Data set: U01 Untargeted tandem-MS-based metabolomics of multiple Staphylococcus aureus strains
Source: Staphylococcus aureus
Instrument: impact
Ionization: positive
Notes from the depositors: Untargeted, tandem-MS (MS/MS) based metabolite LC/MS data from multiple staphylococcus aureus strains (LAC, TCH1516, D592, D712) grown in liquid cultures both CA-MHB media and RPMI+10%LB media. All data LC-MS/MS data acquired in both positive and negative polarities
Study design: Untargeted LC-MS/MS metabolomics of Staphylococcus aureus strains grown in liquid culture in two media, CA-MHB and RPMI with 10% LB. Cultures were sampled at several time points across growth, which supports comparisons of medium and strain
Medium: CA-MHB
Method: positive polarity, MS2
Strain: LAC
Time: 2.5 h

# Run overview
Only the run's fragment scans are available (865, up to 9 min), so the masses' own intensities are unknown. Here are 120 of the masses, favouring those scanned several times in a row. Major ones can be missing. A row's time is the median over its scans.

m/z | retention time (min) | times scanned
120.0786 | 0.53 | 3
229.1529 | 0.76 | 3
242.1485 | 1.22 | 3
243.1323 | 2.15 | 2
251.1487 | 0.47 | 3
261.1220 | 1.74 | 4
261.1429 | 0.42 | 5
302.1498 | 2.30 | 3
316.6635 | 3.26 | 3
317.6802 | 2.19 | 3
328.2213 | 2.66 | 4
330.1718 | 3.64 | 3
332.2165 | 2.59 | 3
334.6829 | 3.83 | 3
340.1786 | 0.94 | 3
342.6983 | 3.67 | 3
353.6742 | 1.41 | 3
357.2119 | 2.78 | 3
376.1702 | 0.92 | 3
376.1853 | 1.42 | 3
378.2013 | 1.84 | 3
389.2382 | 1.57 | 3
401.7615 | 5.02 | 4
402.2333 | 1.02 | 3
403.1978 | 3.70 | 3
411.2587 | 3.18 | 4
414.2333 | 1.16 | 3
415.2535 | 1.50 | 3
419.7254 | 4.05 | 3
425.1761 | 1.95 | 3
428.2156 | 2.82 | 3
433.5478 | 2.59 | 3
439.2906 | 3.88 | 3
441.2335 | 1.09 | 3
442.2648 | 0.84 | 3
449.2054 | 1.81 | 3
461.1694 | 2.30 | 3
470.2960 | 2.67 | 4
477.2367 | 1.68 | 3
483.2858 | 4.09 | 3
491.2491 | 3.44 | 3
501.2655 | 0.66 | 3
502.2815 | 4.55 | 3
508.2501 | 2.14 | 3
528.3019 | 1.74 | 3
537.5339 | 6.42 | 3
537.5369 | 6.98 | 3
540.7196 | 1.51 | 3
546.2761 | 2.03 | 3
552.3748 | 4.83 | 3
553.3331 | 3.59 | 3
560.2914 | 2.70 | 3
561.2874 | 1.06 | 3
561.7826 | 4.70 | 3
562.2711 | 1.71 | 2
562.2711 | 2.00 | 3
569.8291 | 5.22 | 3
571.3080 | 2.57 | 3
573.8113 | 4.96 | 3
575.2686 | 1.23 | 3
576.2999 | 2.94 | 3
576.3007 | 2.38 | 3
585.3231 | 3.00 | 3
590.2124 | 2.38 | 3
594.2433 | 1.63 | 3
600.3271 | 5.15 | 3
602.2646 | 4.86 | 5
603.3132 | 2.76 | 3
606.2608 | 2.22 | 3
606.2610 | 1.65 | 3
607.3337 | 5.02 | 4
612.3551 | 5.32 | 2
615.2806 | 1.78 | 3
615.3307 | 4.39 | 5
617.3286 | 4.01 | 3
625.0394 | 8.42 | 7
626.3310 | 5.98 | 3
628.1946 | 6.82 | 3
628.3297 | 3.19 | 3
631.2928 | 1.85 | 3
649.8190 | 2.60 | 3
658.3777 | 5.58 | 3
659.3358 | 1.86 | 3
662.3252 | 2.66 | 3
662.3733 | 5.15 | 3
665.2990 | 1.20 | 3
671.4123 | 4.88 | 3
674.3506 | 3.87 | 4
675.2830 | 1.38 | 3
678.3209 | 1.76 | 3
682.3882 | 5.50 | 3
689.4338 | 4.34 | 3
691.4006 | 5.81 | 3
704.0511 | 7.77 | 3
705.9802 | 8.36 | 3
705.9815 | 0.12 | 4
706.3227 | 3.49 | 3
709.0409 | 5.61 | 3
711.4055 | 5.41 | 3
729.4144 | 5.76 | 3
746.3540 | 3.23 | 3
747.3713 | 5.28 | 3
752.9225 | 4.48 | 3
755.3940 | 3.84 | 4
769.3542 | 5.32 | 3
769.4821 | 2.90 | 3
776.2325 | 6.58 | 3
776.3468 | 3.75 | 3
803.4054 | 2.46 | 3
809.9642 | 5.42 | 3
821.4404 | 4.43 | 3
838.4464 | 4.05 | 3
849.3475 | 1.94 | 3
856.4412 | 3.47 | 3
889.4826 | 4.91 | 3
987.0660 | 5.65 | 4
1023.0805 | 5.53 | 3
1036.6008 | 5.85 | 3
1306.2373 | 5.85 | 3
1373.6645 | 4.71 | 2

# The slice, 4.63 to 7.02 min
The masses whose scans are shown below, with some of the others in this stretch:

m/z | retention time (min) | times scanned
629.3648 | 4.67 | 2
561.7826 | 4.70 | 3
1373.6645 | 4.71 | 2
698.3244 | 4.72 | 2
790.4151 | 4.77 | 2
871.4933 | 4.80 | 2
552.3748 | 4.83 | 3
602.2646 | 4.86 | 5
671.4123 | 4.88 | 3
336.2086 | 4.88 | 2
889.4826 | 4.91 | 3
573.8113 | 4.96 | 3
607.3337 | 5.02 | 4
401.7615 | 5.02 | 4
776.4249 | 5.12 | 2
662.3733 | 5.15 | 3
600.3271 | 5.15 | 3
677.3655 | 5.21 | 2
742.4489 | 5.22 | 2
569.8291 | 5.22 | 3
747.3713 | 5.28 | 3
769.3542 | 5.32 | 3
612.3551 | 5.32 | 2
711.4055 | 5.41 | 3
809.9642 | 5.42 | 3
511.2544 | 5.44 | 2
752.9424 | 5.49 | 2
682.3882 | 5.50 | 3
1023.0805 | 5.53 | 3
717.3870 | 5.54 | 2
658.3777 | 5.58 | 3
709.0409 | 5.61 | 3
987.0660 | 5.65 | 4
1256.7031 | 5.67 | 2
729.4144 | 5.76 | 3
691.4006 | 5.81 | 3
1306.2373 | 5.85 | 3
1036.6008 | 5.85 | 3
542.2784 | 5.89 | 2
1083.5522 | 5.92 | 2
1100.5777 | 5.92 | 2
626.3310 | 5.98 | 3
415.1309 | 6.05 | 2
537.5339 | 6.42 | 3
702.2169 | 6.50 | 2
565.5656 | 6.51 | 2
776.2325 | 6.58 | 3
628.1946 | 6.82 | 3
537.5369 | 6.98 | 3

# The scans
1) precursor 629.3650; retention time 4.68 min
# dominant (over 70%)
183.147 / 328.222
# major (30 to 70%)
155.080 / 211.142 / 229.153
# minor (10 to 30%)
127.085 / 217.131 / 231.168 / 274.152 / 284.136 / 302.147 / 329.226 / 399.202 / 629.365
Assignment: [M+H]+ of C32H48N6O7; a weak lead is CCC(C)C(NC(=O)C1CCCN1C(=O)C(Cc1ccccc1)NC(=O)C1CCCN1C(=O)CN)C(=O)NC(C(=O)O)C(C)C or something close to it. Confidence 0.51. Likely class: Polypeptides.
Candidates for C32H48N6O7 [M+H]+, with the chance of each: CCC(C)C(NC(=O)C1CCCN1C(=O)C(Cc1ccccc1)NC(=O)C1CCCN1C(=O)CN)C(=O)NC(C(=O)O)C(C)C, p=33%; CC(C)CC(NC(=O)C1CCCN1C(=O)C(Cc1ccccc1)NC(=O)C1CCCN1C(=O)CN)C(=O)NC(C(=O)O)C(C)C (in silico), p=4%; something else, p=63%

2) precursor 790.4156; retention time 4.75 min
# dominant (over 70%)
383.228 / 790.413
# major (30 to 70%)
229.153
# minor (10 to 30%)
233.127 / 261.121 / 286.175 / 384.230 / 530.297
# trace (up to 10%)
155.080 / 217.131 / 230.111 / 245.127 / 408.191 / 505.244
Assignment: Assigned ions: 261.121 C14H17N2O3+, 229.153 C11H21N2O3+. [M+H]+ of C41H55N7O9; probably CCC(C)C(NC(=O)C1CCCN1C(=O)CNC(=O)C1CCCN1C(=O)C(Cc1ccccc1)NC(=O)C1CCCN1C(=O)C(N)Cc1ccc(O)cc1)C(=O)O or a near isomer. Confidence 0.71.

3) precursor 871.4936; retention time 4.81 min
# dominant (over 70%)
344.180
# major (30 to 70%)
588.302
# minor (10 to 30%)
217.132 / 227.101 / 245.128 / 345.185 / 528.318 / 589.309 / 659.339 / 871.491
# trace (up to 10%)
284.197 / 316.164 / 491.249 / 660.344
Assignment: Ion C43H67N8O11+, likely [M+H]+ of C43H66N8O11; structure open. Confidence 0.76.

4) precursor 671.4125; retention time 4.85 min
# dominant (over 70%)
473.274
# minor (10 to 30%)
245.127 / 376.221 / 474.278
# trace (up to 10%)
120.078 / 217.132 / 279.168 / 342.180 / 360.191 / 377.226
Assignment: Assigned ions: 473.274 C25H37N4O5+, 376.221 C20H30N3O4+, 245.127 C14H17N2O2+. [M+H]+ of C35H54N6O7; a weak lead is CC(C)CC(NC(=O)C(Cc1ccccc1)NC(=O)C1CCCN1C(=O)C1CCCN1C(=O)C(NC(=O)C(N)C(C)C)C(C)C)C(=O)O or something close to it. Confidence 0.58. Likely class: Polypeptides.

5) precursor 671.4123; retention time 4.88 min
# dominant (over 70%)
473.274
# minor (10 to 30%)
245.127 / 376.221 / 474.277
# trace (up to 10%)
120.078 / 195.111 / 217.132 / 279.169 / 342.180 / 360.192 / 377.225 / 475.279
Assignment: Peaks explained: 473.274 C25H37N4O5+, 376.221 C20H30N3O4+. [M+H]+ of C35H54N6O7; a weak lead is CC(C)CC(NC(=O)C(Cc1ccccc1)NC(=O)C1CCCN1C(=O)C1CCCN1C(=O)C(NC(=O)C(N)C(C)C)C(C)C)C(=O)O or something close to it. Confidence 0.58. Likely class: Polypeptides.

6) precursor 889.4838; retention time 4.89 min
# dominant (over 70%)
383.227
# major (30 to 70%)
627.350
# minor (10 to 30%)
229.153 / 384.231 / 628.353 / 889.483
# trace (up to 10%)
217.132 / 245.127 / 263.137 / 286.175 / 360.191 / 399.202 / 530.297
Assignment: Fragments: 245.127 C14H17N2O2+, 229.153 C11H21N2O3+, 217.132 C13H17N2O+. [M+H]+ of C46H64N8O10; a weak lead is CCC(C)C(NC(=O)C1CCCN1C(=O)CNC(=O)C1CCCN1C(=O)C(Cc1ccccc1)NC(=O)C1CCCN1C(=O)C(Cc1ccc(O)cc1)NC(=O)C(N)C(C)C)C(=O)O or something close to it. Confidence 0.51. Likely class: Carboxylic acids and derivatives.
Candidates for C46H64N8O10 [M+H]+, with the chance of each: CCC(C)C(NC(=O)C1CCCN1C(=O)CNC(=O)C1CCCN1C(=O)C(Cc1ccccc1)NC(=O)C1CCCN1C(=O)C(Cc1ccc(O)cc1)NC(=O)C(N)C(C)C)C(=O)O, p=38%; something else, p=62%

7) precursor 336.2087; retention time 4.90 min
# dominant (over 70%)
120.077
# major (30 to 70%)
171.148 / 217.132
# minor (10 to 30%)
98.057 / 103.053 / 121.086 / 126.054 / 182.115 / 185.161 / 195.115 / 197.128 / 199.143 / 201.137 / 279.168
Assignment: Fragments with one fitting formula: 103.053 C8H7+. Formula: undetermined. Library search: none.

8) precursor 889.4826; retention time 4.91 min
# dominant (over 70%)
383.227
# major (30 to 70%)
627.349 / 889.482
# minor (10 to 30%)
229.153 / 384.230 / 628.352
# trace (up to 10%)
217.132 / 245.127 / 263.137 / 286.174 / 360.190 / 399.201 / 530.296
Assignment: [M+H]+ of C46H64N8O10; a weak lead is CCC(C)C(NC(=O)C1CCCN1C(=O)CNC(=O)C1CCCN1C(=O)C(Cc1ccccc1)NC(=O)C1CCCN1C(=O)C(Cc1ccc(O)cc1)NC(=O)C(N)C(C)C)C(=O)O or something close to it. Confidence 0.51. Likely class: Carboxylic acids and derivatives.
Candidates for C46H64N8O10 [M+H]+, with the chance of each: CCC(C)C(NC(=O)C1CCCN1C(=O)CNC(=O)C1CCCN1C(=O)C(Cc1ccccc1)NC(=O)C1CCCN1C(=O)C(Cc1ccc(O)cc1)NC(=O)C(N)C(C)C)C(=O)O, p=38%; something else, p=62%

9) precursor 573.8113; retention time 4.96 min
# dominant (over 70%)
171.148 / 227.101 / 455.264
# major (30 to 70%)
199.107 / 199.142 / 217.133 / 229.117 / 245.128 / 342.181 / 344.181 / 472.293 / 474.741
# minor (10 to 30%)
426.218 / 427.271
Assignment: Formula: undetermined. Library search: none.

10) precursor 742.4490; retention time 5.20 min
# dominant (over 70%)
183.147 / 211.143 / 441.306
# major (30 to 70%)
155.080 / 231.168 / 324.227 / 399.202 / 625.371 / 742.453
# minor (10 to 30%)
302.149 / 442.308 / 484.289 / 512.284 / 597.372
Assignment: [M+H]+ of C38H59N7O8; a weak lead is CCC(C)C(NC(=O)C(NC(=O)C1CCCN1C(=O)C(Cc1ccccc1)NC(=O)C1CCCN1C(=O)CN)C(C)CC)C(=O)NC(C(=O)O)C(C)C or something close to it. Confidence 0.52. Likely class: Polypeptides.
Candidates for C38H59N7O8 [M+H]+, with the chance of each: CCC(C)C(NC(=O)C(NC(=O)C1CCCN1C(=O)C(Cc1ccccc1)NC(=O)C1CCCN1C(=O)CN)C(C)CC)C(=O)NC(C(=O)O)C(C)C, p=42%; CCC(C)C(NC(=O)C1CCCN1C(=O)C(Cc1ccccc1)NC(=O)C1CCCN1C(=O)CN)C(=O)NC(CC(C)C)C(=O)NC(C(=O)O)C(C)C, p=12%; something else, p=46%

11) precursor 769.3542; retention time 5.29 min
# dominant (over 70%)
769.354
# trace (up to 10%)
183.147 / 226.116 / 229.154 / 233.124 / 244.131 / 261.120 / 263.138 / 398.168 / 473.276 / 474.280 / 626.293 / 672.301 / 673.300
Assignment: Ion C39H50N6NaO9+, likely [M+Na]+ of C39H50N6O9; structure open. Confidence 0.89. Likely class: Polypeptides. Another ion of the same compound would help confirm this.

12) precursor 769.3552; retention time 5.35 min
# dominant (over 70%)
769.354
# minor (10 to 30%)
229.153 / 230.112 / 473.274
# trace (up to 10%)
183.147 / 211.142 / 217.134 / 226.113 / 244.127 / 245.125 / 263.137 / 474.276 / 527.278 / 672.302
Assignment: Ion C39H50N6NaO9+, likely [M+Na]+ of C39H50N6O9; structure open. Another ion of the same compound would help confirm this. Confidence 0.80.

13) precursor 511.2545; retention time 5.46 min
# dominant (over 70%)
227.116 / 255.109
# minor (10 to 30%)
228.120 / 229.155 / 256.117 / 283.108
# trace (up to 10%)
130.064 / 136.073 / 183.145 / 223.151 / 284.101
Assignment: Ion C27H35N4O6+, likely [M+H]+ of C27H34N4O6; structure open. Confidence 0.90.

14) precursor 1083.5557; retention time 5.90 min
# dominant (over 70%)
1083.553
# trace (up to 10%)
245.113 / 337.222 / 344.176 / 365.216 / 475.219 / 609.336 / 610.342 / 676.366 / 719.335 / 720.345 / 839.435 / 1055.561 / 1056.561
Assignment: Losses from the precursor: CO to 1055.561. Formula: undetermined. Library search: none.

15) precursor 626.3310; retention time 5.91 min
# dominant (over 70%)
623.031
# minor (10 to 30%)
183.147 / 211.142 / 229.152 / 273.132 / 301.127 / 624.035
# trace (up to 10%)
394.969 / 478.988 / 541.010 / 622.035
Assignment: Peaks explained: 211.142 C11H19N2O2+, 183.147 C10H19N2O+. Ion C31H44N7O7+, likely [M+H]+ of C31H43N7O7; structure open. Much of the strong signal is not assigned to this ion.

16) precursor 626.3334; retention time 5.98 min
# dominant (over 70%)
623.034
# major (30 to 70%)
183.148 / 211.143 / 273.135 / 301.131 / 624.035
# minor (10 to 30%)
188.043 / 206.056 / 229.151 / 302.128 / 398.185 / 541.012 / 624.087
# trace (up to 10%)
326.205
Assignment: Fragment formulas: 301.131 C20H17N2O+, 211.143 C11H19N2O2+, 183.148 C10H19N2O+. Ion C31H44N7O7+, likely [M+H]+ of C31H43N7O7; structure open. Confidence 0.93.

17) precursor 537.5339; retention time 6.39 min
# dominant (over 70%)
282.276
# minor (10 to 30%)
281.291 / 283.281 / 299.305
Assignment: [M+H]+ of C34H68N2O2; a weak lead is N-[2-(hexadecanoylamino)ethyl]hexadecanamide, CCCCCCCCCCCCCCCC(=O)NCCNC(=O)CCCCCCCCCCCCCCC or something close to it. Confidence 0.66. Likely class: Fatty Acyls.

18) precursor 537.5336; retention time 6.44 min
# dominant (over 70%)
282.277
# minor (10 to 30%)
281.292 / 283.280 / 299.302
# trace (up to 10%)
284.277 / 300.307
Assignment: [M+H]+ of C34H68N2O2; a weak lead is N-[2-(hexadecanoylamino)ethyl]hexadecanamide, CCCCCCCCCCCCCCCC(=O)NCCNC(=O)CCCCCCCCCCCCCCC or something close to it. Confidence 0.59. Likely class: Fatty Acyls. This scan alone may not settle the call.

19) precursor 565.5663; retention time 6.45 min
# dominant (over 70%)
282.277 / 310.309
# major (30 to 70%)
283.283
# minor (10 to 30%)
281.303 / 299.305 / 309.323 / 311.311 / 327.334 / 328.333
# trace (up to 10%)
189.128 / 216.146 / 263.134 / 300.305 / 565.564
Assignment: [M+H]+ of C36H72N2O2; probably N-[2-(hexadecanoylamino)ethyl]octadecanamide, CCCCCCCCCCCCCCCCCC(=O)NCCNC(=O)CCCCCCCCCCCCCCC or a near isomer. Confidence 0.71.

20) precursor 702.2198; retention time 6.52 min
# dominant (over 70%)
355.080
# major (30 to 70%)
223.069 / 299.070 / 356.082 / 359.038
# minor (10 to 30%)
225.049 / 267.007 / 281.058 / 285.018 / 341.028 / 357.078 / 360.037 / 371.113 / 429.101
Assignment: Reads as siloxane background ion. This scan alone may not settle the call. Confidence 0.85.

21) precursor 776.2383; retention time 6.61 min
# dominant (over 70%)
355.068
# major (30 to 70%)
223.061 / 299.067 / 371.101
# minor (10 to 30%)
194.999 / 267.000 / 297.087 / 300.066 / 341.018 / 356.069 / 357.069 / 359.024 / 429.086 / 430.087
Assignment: Reads as siloxane background ion. Confidence 0.95.

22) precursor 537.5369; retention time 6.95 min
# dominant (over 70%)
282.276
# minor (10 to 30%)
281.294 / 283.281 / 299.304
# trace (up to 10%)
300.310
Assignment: [M+H]+ of C34H68N2O2; a weak lead is N-[2-(hexadecanoylamino)ethyl]hexadecanamide, CCCCCCCCCCCCCCCC(=O)NCCNC(=O)CCCCCCCCCCCCCCC or something close to it. Confidence 0.68. Likely class: Fatty Acyls.

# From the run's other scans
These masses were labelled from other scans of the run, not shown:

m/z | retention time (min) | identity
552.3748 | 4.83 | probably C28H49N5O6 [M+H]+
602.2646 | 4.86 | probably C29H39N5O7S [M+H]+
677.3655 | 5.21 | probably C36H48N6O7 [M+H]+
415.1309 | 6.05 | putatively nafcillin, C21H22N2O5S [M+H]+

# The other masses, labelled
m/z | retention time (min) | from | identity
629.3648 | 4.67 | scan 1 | tentatively CCC(C)C(NC(=O)C1CCCN1C(=O)C(Cc1ccccc1)NC(=O)C1CCCN1C(=O)CN)C(=O)NC(C(=O)O)C(C)C or an isomer, C32H48N6O7 [M+H]+
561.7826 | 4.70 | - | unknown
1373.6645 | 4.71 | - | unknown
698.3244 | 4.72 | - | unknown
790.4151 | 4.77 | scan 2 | likely CCC(C)C(NC(=O)C1CCCN1C(=O)CNC(=O)C1CCCN1C(=O)C(Cc1ccccc1)NC(=O)C1CCCN1C(=O)C(N)Cc1ccc(O)cc1)C(=O)O or an isomer, C41H55N7O9 [M+H]+
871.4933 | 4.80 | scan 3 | probably C43H66N8O11 [M+H]+
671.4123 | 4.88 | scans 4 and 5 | tentatively CC(C)CC(NC(=O)C(Cc1ccccc1)NC(=O)C1CCCN1C(=O)C1CCCN1C(=O)C(NC(=O)C(N)C(C)C)C(C)C)C(=O)O or an isomer, C35H54N6O7 [M+H]+
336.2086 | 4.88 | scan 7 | unknown
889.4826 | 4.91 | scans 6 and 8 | tentatively CCC(C)C(NC(=O)C1CCCN1C(=O)CNC(=O)C1CCCN1C(=O)C(Cc1ccccc1)NC(=O)C1CCCN1C(=O)C(Cc1ccc(O)cc1)NC(=O)C(N)C(C)C)C(=O)O or an isomer, C46H64N8O10 [M+H]+
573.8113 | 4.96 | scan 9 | unknown
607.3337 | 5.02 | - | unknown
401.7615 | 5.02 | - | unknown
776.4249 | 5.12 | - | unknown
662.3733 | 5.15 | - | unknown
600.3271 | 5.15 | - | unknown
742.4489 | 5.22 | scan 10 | tentatively CCC(C)C(NC(=O)C(NC(=O)C1CCCN1C(=O)C(Cc1ccccc1)NC(=O)C1CCCN1C(=O)CN)C(C)CC)C(=O)NC(C(=O)O)C(C)C or an isomer, C38H59N7O8 [M+H]+
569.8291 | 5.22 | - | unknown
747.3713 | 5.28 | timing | probably [M+H]+ of the molecule that gives 769.3542 (C39H50N6O9)
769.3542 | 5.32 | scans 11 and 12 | probably C39H50N6O9 [M+Na]+
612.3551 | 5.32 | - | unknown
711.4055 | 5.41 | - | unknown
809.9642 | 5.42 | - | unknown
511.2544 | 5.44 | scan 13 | probably C27H34N4O6 [M+H]+
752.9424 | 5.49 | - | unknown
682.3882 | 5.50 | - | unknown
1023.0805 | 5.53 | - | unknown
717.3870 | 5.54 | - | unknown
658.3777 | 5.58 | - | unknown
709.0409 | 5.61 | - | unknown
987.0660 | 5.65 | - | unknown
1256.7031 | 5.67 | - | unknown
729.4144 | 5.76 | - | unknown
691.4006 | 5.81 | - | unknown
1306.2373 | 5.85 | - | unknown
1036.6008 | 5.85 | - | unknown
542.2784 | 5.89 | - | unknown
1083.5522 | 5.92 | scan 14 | unknown
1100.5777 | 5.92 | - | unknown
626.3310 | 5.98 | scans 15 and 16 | probably C31H43N7O7 [M+H]+ (the spectrum may be mixed)
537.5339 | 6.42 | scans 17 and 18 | tentatively N-[2-(hexadecanoylamino)ethyl]hexadecanamide or an isomer, C34H68N2O2 [M+H]+, usually a lab contaminant
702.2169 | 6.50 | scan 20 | probably a siloxane background ion
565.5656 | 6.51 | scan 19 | likely N-[2-(hexadecanoylamino)ethyl]octadecanamide or an isomer, C36H72N2O2 [M+H]+, usually a lab contaminant
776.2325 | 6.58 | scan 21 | probably a siloxane background ion
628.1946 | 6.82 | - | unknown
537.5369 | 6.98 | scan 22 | tentatively N-[2-(hexadecanoylamino)ethyl]hexadecanamide or an isomer, C34H68N2O2 [M+H]+, usually a lab contaminant

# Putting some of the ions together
- At 5.32 min, 2 masses probably come from one molecule, C39H50N6O9: 769.3542 [M+Na]+ and 747.3713 [M+H]+.